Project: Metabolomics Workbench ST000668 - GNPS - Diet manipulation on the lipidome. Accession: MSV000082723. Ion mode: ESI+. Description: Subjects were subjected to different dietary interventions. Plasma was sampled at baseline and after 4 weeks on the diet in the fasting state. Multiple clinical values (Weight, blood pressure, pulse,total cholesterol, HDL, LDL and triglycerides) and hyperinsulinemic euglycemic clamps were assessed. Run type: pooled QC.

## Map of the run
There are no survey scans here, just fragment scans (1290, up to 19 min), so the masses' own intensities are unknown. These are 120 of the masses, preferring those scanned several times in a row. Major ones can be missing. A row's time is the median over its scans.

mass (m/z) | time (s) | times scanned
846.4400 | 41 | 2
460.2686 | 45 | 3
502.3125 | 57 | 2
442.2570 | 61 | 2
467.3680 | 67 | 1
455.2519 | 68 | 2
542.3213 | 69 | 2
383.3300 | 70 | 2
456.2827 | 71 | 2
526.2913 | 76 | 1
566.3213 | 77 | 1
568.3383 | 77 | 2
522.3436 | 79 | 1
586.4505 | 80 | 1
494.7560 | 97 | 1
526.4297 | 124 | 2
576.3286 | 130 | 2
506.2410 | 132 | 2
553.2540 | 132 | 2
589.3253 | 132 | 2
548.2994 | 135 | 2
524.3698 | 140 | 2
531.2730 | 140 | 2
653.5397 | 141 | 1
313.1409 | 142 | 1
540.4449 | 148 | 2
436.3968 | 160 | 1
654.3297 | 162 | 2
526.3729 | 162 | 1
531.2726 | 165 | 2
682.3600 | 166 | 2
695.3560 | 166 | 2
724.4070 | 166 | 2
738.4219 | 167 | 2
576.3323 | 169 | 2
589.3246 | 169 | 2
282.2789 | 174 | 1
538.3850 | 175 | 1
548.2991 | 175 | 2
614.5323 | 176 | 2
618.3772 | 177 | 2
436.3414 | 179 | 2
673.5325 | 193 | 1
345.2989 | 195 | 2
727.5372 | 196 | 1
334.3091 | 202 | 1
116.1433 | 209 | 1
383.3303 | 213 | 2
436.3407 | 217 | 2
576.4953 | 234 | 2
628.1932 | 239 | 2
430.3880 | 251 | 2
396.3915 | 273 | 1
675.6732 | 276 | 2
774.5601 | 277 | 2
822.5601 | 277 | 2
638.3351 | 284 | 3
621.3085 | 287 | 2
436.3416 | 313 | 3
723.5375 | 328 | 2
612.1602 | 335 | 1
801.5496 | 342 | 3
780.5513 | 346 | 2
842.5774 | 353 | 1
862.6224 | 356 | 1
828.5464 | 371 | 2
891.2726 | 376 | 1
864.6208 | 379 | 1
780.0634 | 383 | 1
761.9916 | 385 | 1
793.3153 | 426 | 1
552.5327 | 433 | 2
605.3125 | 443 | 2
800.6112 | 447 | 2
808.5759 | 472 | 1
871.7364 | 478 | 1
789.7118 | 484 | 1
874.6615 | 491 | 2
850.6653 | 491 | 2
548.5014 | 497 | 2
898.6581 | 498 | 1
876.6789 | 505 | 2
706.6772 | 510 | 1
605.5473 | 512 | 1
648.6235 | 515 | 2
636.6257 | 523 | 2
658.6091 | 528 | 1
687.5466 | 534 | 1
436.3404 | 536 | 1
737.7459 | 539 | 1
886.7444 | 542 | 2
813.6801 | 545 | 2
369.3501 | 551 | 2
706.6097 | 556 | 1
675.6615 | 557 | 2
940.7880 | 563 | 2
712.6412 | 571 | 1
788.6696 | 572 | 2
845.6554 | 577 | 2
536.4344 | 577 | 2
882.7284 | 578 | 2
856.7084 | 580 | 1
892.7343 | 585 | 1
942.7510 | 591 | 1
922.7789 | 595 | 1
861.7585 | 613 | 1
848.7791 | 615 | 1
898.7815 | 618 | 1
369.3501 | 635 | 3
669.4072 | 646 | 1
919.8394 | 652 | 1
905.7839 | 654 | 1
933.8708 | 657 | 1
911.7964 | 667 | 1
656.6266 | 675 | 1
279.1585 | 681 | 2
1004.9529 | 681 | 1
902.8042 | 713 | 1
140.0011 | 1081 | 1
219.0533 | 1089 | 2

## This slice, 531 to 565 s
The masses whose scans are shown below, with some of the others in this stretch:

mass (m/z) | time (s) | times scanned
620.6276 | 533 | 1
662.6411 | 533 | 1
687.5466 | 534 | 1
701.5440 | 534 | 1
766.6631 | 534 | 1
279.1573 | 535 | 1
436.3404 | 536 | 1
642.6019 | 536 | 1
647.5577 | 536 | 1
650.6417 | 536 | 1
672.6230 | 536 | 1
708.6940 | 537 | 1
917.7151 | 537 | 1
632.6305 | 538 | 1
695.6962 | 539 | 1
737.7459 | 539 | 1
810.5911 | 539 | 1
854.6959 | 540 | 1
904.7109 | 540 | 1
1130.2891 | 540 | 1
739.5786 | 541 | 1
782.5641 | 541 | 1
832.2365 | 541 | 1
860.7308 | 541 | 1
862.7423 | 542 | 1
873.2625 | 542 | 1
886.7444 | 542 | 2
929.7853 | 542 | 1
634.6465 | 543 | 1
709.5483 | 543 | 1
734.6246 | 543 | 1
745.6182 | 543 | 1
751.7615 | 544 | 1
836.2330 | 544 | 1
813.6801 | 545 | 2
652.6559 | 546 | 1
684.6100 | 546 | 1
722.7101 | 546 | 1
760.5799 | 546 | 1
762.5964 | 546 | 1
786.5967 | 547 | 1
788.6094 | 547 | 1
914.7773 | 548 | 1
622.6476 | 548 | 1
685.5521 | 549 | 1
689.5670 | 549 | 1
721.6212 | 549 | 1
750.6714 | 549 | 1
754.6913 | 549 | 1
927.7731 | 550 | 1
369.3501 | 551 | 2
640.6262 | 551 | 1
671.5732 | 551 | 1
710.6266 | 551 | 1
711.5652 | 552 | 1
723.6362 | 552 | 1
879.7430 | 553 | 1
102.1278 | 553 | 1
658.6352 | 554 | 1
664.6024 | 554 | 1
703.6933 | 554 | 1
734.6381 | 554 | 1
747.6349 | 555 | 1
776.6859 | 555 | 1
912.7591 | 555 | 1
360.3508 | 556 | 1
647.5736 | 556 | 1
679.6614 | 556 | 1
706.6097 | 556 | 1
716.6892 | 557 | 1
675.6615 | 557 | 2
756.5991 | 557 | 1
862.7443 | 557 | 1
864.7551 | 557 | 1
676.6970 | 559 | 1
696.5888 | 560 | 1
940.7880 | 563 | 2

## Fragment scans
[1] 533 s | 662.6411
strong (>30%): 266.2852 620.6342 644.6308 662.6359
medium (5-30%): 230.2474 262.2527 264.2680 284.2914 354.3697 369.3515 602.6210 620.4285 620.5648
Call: Tentative composition C43H84NO3+. (p = 0.77). Likely class: Sphingolipids.
Peak formulas, by exact mass: 662.6359: precursor; 644.6308: C43H82NO2+; 620.6342: C41H82NO2+; 602.6210: C41H80NO+; 354.3697: C23H48NO+; 266.2852: C18H36N+; 264.2680: C18H34N+; 262.2527: C18H32N+; 230.2474: C14H32NO+

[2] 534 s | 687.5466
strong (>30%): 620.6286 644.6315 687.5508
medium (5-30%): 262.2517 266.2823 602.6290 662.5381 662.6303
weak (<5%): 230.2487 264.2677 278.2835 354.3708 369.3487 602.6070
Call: Tentative composition C41H76NaO6+. This ion alone may not settle the call. Some main peaks are unassigned, so the spectrum may be mixed.

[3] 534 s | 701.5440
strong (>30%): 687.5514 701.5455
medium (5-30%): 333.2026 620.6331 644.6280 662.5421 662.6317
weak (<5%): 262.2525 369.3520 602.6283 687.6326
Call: Ion formula C45H74NaO4+; adduct and structure open. This ion alone may not settle the call. Some main peaks are unassigned, so the spectrum may be mixed.

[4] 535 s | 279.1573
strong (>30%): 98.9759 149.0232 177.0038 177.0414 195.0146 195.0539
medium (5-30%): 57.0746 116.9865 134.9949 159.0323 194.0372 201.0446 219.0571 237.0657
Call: C16H23O4+; most likely C16H22O4 as [M+H]+. No structure assigned. Some main peaks are unassigned, so the spectrum may be mixed.

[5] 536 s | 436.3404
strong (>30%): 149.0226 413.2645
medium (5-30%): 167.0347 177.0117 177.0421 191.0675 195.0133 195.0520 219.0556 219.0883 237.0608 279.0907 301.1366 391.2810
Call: Ion formula C26H46NO4+; adduct and structure open. This scan alone may not settle the call. Some main peaks are unassigned, so the spectrum may be mixed.

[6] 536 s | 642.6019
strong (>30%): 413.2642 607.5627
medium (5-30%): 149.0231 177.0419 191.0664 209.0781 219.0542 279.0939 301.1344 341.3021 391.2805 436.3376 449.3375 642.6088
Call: diacylglycerol; DG 18:0_18:0; C39H76O5; [M+NH4]+.
Peak formulas, by exact mass: 642.6088: precursor; 607.5627: C39H75O4+; 341.3021: C21H41O3+

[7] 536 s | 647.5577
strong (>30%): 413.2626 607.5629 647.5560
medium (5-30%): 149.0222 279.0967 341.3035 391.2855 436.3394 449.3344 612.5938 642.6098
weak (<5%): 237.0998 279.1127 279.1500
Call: Elutes with scan 6, and the two masses fit one molecule, C39H76O5, as [M+NH4]+ there and [M+Na]+ here. So this ion is probably C39H76NaO5+.
Peak formulas, by exact mass: 647.5560: precursor; 341.3035: C21H41O3+

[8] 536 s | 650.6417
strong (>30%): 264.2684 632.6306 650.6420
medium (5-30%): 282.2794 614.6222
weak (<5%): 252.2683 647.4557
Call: Level 3: Cer 18:1;O2/24:0 | C42H83NO3 | [M+H]+.
Peak formulas, by exact mass: 650.6420: precursor; 632.6306: C42H82NO2+; 614.6222: C42H80NO+; 282.2794: C18H36NO+; 264.2684: C18H34N+; 252.2683: C17H34N+

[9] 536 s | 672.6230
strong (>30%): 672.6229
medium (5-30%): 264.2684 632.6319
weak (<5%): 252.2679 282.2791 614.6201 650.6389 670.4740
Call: Elutes with scan 8, and together they fit one molecule, C42H83NO3, as [M+H]+ there and [M+Na]+ here. So this ion is probably C42H83NNaO3+.
Peak formulas, by exact mass: 672.6229: precursor; 282.2791: C18H36NO+; 264.2684: C18H34N+; 252.2679: C17H34N+

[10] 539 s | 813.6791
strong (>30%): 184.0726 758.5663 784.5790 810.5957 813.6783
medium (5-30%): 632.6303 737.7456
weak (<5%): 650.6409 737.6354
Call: Lipid: SM 42:2;O2 (C47H93N2O6P, [M+H]+).
Peak formulas, by exact mass: 813.6783: precursor; 650.6409: C42H84NO3+; 632.6303: C42H82NO2+; 184.0726: C5H15NO4P+

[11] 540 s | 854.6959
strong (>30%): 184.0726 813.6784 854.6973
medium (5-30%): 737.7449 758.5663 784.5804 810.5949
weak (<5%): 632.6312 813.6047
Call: Lipid: PC O-42:3 (C50H96NO7P, [M+H]+).
Peak formulas, by exact mass: 854.6973: precursor; 813.6784: C48H94O7P+; 632.6312: C42H82NO2+; 184.0726: C5H15NO4P+

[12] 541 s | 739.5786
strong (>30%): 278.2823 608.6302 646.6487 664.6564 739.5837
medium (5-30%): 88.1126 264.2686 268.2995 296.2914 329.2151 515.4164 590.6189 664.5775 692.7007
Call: Tentative composition C45H80NaO6+. This ion alone may not settle the call. Some main peaks are unassigned, so the spectrum may be mixed.

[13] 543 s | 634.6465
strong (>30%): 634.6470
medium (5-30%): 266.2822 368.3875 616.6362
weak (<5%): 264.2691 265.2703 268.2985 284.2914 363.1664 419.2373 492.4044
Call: Ion formula C42H84NO2+; adduct and structure open. (p = 1.00).
Peak formulas, by exact mass: 634.6470: precursor; 616.6362: C42H82NO+; 368.3875: C24H50NO+; 268.2985: C18H38N+; 266.2822: C18H36N+; 264.2691: C18H34N+

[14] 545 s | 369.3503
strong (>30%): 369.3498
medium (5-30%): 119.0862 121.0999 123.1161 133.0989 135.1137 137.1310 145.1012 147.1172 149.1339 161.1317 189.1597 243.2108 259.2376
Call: Ion formula C27H45+; adduct and structure open. (p = 0.97).
Peak formulas, by exact mass: 369.3498: precursor; 243.2108: C18H27+; 161.1317: C12H17+; 147.1172: C11H15+; 145.1012: C11H13+; 137.1310: C10H17+; 123.1161: C9H15+; 121.0999: C9H13+; 119.0862: C9H11+

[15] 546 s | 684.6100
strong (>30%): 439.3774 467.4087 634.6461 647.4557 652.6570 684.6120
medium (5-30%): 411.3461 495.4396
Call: Level 3: TG 38:0 | C41H78O6 | [M+NH4]+.
Peak formulas, by exact mass: 684.6120: precursor; 495.4396: C31H59O4+; 467.4087: C29H55O4+; 439.3774: C27H51O4+; 411.3461: C25H47O4+

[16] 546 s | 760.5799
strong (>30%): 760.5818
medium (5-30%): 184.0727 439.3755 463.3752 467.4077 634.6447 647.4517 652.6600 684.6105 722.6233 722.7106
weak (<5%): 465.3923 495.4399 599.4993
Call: [M+H]+ of PC 34:1, C42H82NO8P (rule-based lipid annotation).
Peak formulas, by exact mass: 760.5818: precursor; 495.4399: C31H59O4+; 467.4077: C29H55O4+; 465.3923: C29H53O4+; 463.3752: C29H51O4+; 439.3755: C27H51O4+; 184.0727: C5H15NO4P+

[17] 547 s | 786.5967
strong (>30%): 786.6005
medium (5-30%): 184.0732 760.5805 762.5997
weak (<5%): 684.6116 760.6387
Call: PC 36:2, C44H84NO8P, [M+H]+; phosphatidylcholine by its class-specific fragments.
Peak formulas, by exact mass: 786.6005: precursor; 760.5805: C42H83NO8P+; 184.0732: C5H15NO4P+

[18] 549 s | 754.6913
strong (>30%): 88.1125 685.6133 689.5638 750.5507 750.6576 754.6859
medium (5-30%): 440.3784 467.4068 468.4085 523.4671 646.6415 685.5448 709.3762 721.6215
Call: Tentative composition C46H92NO6+. Some main peaks are unassigned, so the spectrum may be mixed.

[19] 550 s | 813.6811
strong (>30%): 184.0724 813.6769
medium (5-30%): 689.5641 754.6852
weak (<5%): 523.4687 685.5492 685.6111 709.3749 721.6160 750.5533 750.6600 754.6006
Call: SM 42:2;O2, C47H93N2O6P, [M+H]+; sphingomyelin by its class-specific fragments.
Peak formulas, by exact mass: 813.6769: precursor; 721.6160: C40H86N2O6P+; 685.5492: C40H78O6P+; 184.0724: C5H15NO4P+

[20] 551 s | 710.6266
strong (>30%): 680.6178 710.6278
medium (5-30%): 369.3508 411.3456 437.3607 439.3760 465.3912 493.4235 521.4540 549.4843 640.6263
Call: Ion formula C43H84NO6+; adduct and structure open. (p = 0.98). Likely class: Glycerolipids.
Peak formulas, by exact mass: 710.6278: precursor; 680.6178: C42H82NO5+; 640.6263: C40H82NO4+; 549.4843: C35H65O4+; 521.4540: C33H61O4+; 493.4235: C31H57O4+; 465.3912: C29H53O4+; 439.3760: C27H51O4+; 437.3607: C27H49O4+; 411.3456: C25H47O4+; 369.3508: C27H45+

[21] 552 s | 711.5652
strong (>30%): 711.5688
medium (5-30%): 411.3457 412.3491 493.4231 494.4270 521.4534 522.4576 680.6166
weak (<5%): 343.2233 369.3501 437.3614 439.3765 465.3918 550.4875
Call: Ion formula C47H76NaO3+; adduct and structure open. This ion alone may not settle the call.

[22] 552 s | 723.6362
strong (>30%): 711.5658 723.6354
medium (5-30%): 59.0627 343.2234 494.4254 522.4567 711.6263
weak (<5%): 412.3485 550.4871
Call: Tentative composition C47H83N2O3+. This ion alone may not settle the call. Some main peaks are unassigned, so the spectrum may be mixed.

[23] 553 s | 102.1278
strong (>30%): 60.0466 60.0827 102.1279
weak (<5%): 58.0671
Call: Tentative composition C6H16N+.

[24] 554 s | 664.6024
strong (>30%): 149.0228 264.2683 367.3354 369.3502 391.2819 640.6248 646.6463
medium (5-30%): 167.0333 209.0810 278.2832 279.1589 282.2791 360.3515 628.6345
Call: Ion formula C45H78NO2+; adduct and structure open. Some main peaks are unassigned, so the spectrum may be mixed.

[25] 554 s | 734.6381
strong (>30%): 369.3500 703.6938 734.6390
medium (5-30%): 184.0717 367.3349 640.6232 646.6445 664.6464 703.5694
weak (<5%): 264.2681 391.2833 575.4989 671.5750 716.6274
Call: Tentative composition C49H84NO3+. This scan alone may not settle the call.

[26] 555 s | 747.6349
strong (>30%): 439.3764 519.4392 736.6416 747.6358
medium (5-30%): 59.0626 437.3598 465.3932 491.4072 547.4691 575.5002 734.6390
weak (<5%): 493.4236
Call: Ion formula C49H83N2O3+; adduct and structure open. This ion alone may not settle the call. Some main peaks are unassigned, so the spectrum may be mixed.

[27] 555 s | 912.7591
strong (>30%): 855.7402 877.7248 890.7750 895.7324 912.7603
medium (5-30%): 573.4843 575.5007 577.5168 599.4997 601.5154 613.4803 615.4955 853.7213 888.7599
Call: Tentative composition C57H102NO7+.
Peak formulas, by exact mass: 912.7603: precursor; 895.7324: C57H99O7+; 877.7248: C57H97O6+; 855.7402: C55H99O6+; 853.7213: C55H97O6+; 615.4955: C39H67O5+; 613.4803: C39H65O5+; 601.5154: C39H69O4+; 599.4997: C39H67O4+; 577.5168: C37H69O4+; 575.5007: C37H67O4+; 573.4843: C37H65O4+

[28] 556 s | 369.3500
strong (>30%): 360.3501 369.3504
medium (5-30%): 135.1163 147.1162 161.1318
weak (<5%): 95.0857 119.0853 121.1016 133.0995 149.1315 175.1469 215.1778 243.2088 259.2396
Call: Ion formula C27H45+; adduct and structure open. Possibly formed in the source.

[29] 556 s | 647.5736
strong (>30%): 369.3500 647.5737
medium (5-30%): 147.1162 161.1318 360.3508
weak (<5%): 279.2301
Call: Probably CE 18:3, C45H74O2, as [M+H]+. (p = 0.89).
Peak formulas, by exact mass: 647.5737: precursor; 369.3500: C27H45+; 279.2301: C18H31O2+; 161.1318: C12H17+; 147.1162: C11H15+

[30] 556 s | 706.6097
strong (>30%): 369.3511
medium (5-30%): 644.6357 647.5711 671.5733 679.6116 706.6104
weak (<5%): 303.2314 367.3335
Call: [M+NH4]+ of CE 20:4;O, C47H76O3. (p = 0.95).
Peak formulas, by exact mass: 706.6104: precursor; 671.5733: C47H75O2+; 647.5711: C45H75O2+; 369.3511: C27H45+; 367.3335: C27H43+; 303.2314: C20H31O2+

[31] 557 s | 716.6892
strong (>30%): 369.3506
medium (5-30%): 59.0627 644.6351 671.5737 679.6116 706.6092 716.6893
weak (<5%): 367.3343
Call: Formula candidates: C47H90NO3+, score 0.36. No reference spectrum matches.

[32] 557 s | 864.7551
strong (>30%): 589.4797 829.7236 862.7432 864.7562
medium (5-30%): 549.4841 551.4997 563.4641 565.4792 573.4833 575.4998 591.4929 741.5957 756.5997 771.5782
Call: Tentative composition C53H102NO7+. This scan alone may not settle the call.

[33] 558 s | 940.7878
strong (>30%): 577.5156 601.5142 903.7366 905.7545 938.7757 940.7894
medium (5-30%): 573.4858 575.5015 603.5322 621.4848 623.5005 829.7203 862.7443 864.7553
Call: Ion formula C59H106NO7+; adduct and structure open. (p = 0.91). Likely class: Glycerolipids. This scan alone may not settle the call.
Peak formulas, by exact mass: 940.7894: precursor; 905.7545: C59H101O6+; 862.7443: C53H100NO7+; 829.7203: C53H97O6+; 623.5005: C41H67O4+; 603.5322: C39H71O4+; 601.5142: C39H69O4+; 577.5156: C37H69O4+; 575.5015: C37H67O4+; 573.4858: C37H65O4+

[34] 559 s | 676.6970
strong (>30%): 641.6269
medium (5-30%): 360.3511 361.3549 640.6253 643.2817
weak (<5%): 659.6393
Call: Reads as inorganic or metal-containing ion. (p = 0.80)

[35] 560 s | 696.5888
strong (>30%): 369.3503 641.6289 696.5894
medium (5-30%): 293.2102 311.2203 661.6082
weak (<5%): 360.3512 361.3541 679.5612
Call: C45H78NO4+; most likely C45H74O4 as [M+NH4]+. No structure assigned. (p = 0.90). Likely class: Steroids and steroid derivatives.
Peak formulas, by exact mass: 696.5894: precursor; 679.5612: C45H75O4+; 369.3503: C27H45+; 311.2203: C18H31O4+; 293.2102: C18H29O3+

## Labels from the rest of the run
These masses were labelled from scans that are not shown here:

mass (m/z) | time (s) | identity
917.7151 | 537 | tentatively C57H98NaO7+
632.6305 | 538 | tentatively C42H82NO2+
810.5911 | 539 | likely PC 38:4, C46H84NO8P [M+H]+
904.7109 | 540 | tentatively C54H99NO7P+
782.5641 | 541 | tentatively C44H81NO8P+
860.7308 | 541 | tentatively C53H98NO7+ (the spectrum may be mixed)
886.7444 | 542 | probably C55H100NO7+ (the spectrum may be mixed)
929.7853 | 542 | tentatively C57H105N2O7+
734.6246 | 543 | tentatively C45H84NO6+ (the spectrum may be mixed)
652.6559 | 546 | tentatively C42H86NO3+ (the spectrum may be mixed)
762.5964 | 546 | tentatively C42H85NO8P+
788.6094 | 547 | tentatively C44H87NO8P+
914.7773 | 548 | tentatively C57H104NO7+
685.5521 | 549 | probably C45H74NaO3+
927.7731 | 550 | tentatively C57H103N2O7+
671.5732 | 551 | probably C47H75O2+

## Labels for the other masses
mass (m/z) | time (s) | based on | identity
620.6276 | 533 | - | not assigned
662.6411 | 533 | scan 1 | tentatively C43H84NO3+
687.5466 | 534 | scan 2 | tentatively C41H76NaO6+ (the spectrum may be mixed)
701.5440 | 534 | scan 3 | probably C45H74NaO4+ (the spectrum may be mixed)
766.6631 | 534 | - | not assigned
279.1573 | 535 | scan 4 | probably C16H22O4 [M+H]+ (the spectrum may be mixed)
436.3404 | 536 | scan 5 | probably C26H46NO4+ (the spectrum may be mixed)
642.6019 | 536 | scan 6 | DG 18:0_18:0, C39H76O5 [M+NH4]+
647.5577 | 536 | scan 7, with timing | probably [M+Na]+ of the molecule that gives 642.6019 (DG 18:0_18:0)
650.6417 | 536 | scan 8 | Cer 18:1;O2/24:0, C42H83NO3 [M+H]+
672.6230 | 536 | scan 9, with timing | probably [M+Na]+ of the molecule that gives 650.6417 (Cer 18:1;O2/24:0)
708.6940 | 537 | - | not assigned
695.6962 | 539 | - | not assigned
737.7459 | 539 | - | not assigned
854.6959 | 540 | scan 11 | PC O-42:3, C50H96NO7P [M+H]+
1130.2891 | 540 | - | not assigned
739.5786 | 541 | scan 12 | tentatively C45H80NaO6+ (the spectrum may be mixed)
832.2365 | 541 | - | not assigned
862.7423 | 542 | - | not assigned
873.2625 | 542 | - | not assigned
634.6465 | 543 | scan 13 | C42H84NO2+
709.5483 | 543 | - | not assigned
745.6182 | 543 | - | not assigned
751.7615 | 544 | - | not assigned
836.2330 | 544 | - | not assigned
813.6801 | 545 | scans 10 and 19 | SM 42:2;O2, C47H93N2O6P [M+H]+
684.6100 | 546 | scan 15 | TG 38:0, C41H78O6 [M+NH4]+
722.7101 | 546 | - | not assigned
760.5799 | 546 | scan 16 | PC 34:1, C42H82NO8P [M+H]+
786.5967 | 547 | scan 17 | PC 36:2, C44H84NO8P [M+H]+
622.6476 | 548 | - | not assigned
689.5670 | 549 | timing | probably [M+Na]+ of the molecule that gives 684.6100 (TG 38:0)
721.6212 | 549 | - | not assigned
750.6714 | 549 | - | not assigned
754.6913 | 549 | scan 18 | tentatively C46H92NO6+ (the spectrum may be mixed)
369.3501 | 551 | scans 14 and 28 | C27H45+
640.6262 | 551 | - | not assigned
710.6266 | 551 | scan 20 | C43H84NO6+
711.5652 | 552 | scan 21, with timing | probably [M+Na]+ of the molecule that gives 706.6097 (CE 20:4;O)
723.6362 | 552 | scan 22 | tentatively C47H83N2O3+ (the spectrum may be mixed)
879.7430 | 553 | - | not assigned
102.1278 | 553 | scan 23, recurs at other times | tentatively C6H16N+ (perhaps background, or a peak's tail)
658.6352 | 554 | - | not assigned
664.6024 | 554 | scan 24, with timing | probably [M+NH4]+ of the molecule that gives 647.5736 (likely CE 18:3)
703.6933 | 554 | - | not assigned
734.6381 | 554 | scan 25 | tentatively C49H84NO3+
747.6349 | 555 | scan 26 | probably C49H83N2O3+ (the spectrum may be mixed)
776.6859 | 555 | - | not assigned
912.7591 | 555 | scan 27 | tentatively C57H102NO7+
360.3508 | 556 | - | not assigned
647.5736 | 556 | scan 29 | likely CE 18:3, C45H74O2 [M+H]+
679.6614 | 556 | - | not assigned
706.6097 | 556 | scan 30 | CE 20:4;O, C47H76O3 [M+NH4]+
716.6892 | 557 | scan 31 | not assigned
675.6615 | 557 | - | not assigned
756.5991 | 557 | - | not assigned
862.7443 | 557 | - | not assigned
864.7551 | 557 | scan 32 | tentatively C53H102NO7+
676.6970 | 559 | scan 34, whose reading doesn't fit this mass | not assigned
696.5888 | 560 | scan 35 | probably C45H74O4 [M+NH4]+
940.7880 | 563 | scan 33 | probably C59H106NO7+

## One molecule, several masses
- At 536 s, 2 masses probably come from one molecule, DG 18:0_18:0 (C39H76O5): 642.6019 [M+NH4]+ and 647.5577 [M+Na]+.
- At 536 s, 2 masses probably come from one molecule, Cer 18:1;O2/24:0 (C42H83NO3): 650.6417 [M+H]+ and 672.6230 [M+Na]+.
- At 546 s, 2 masses probably come from one molecule, TG 38:0 (C41H78O6): 684.6100 [M+NH4]+ and 689.5670 [M+Na]+.
- At 556 s, 2 masses probably come from one molecule, likely CE 18:3 (C45H74O2): 647.5736 [M+H]+ and 664.6024 [M+NH4]+.
- At 556 s, 2 masses probably come from one molecule, CE 20:4;O (C47H76O3): 706.6097 [M+NH4]+ and 711.5652 [M+Na]+.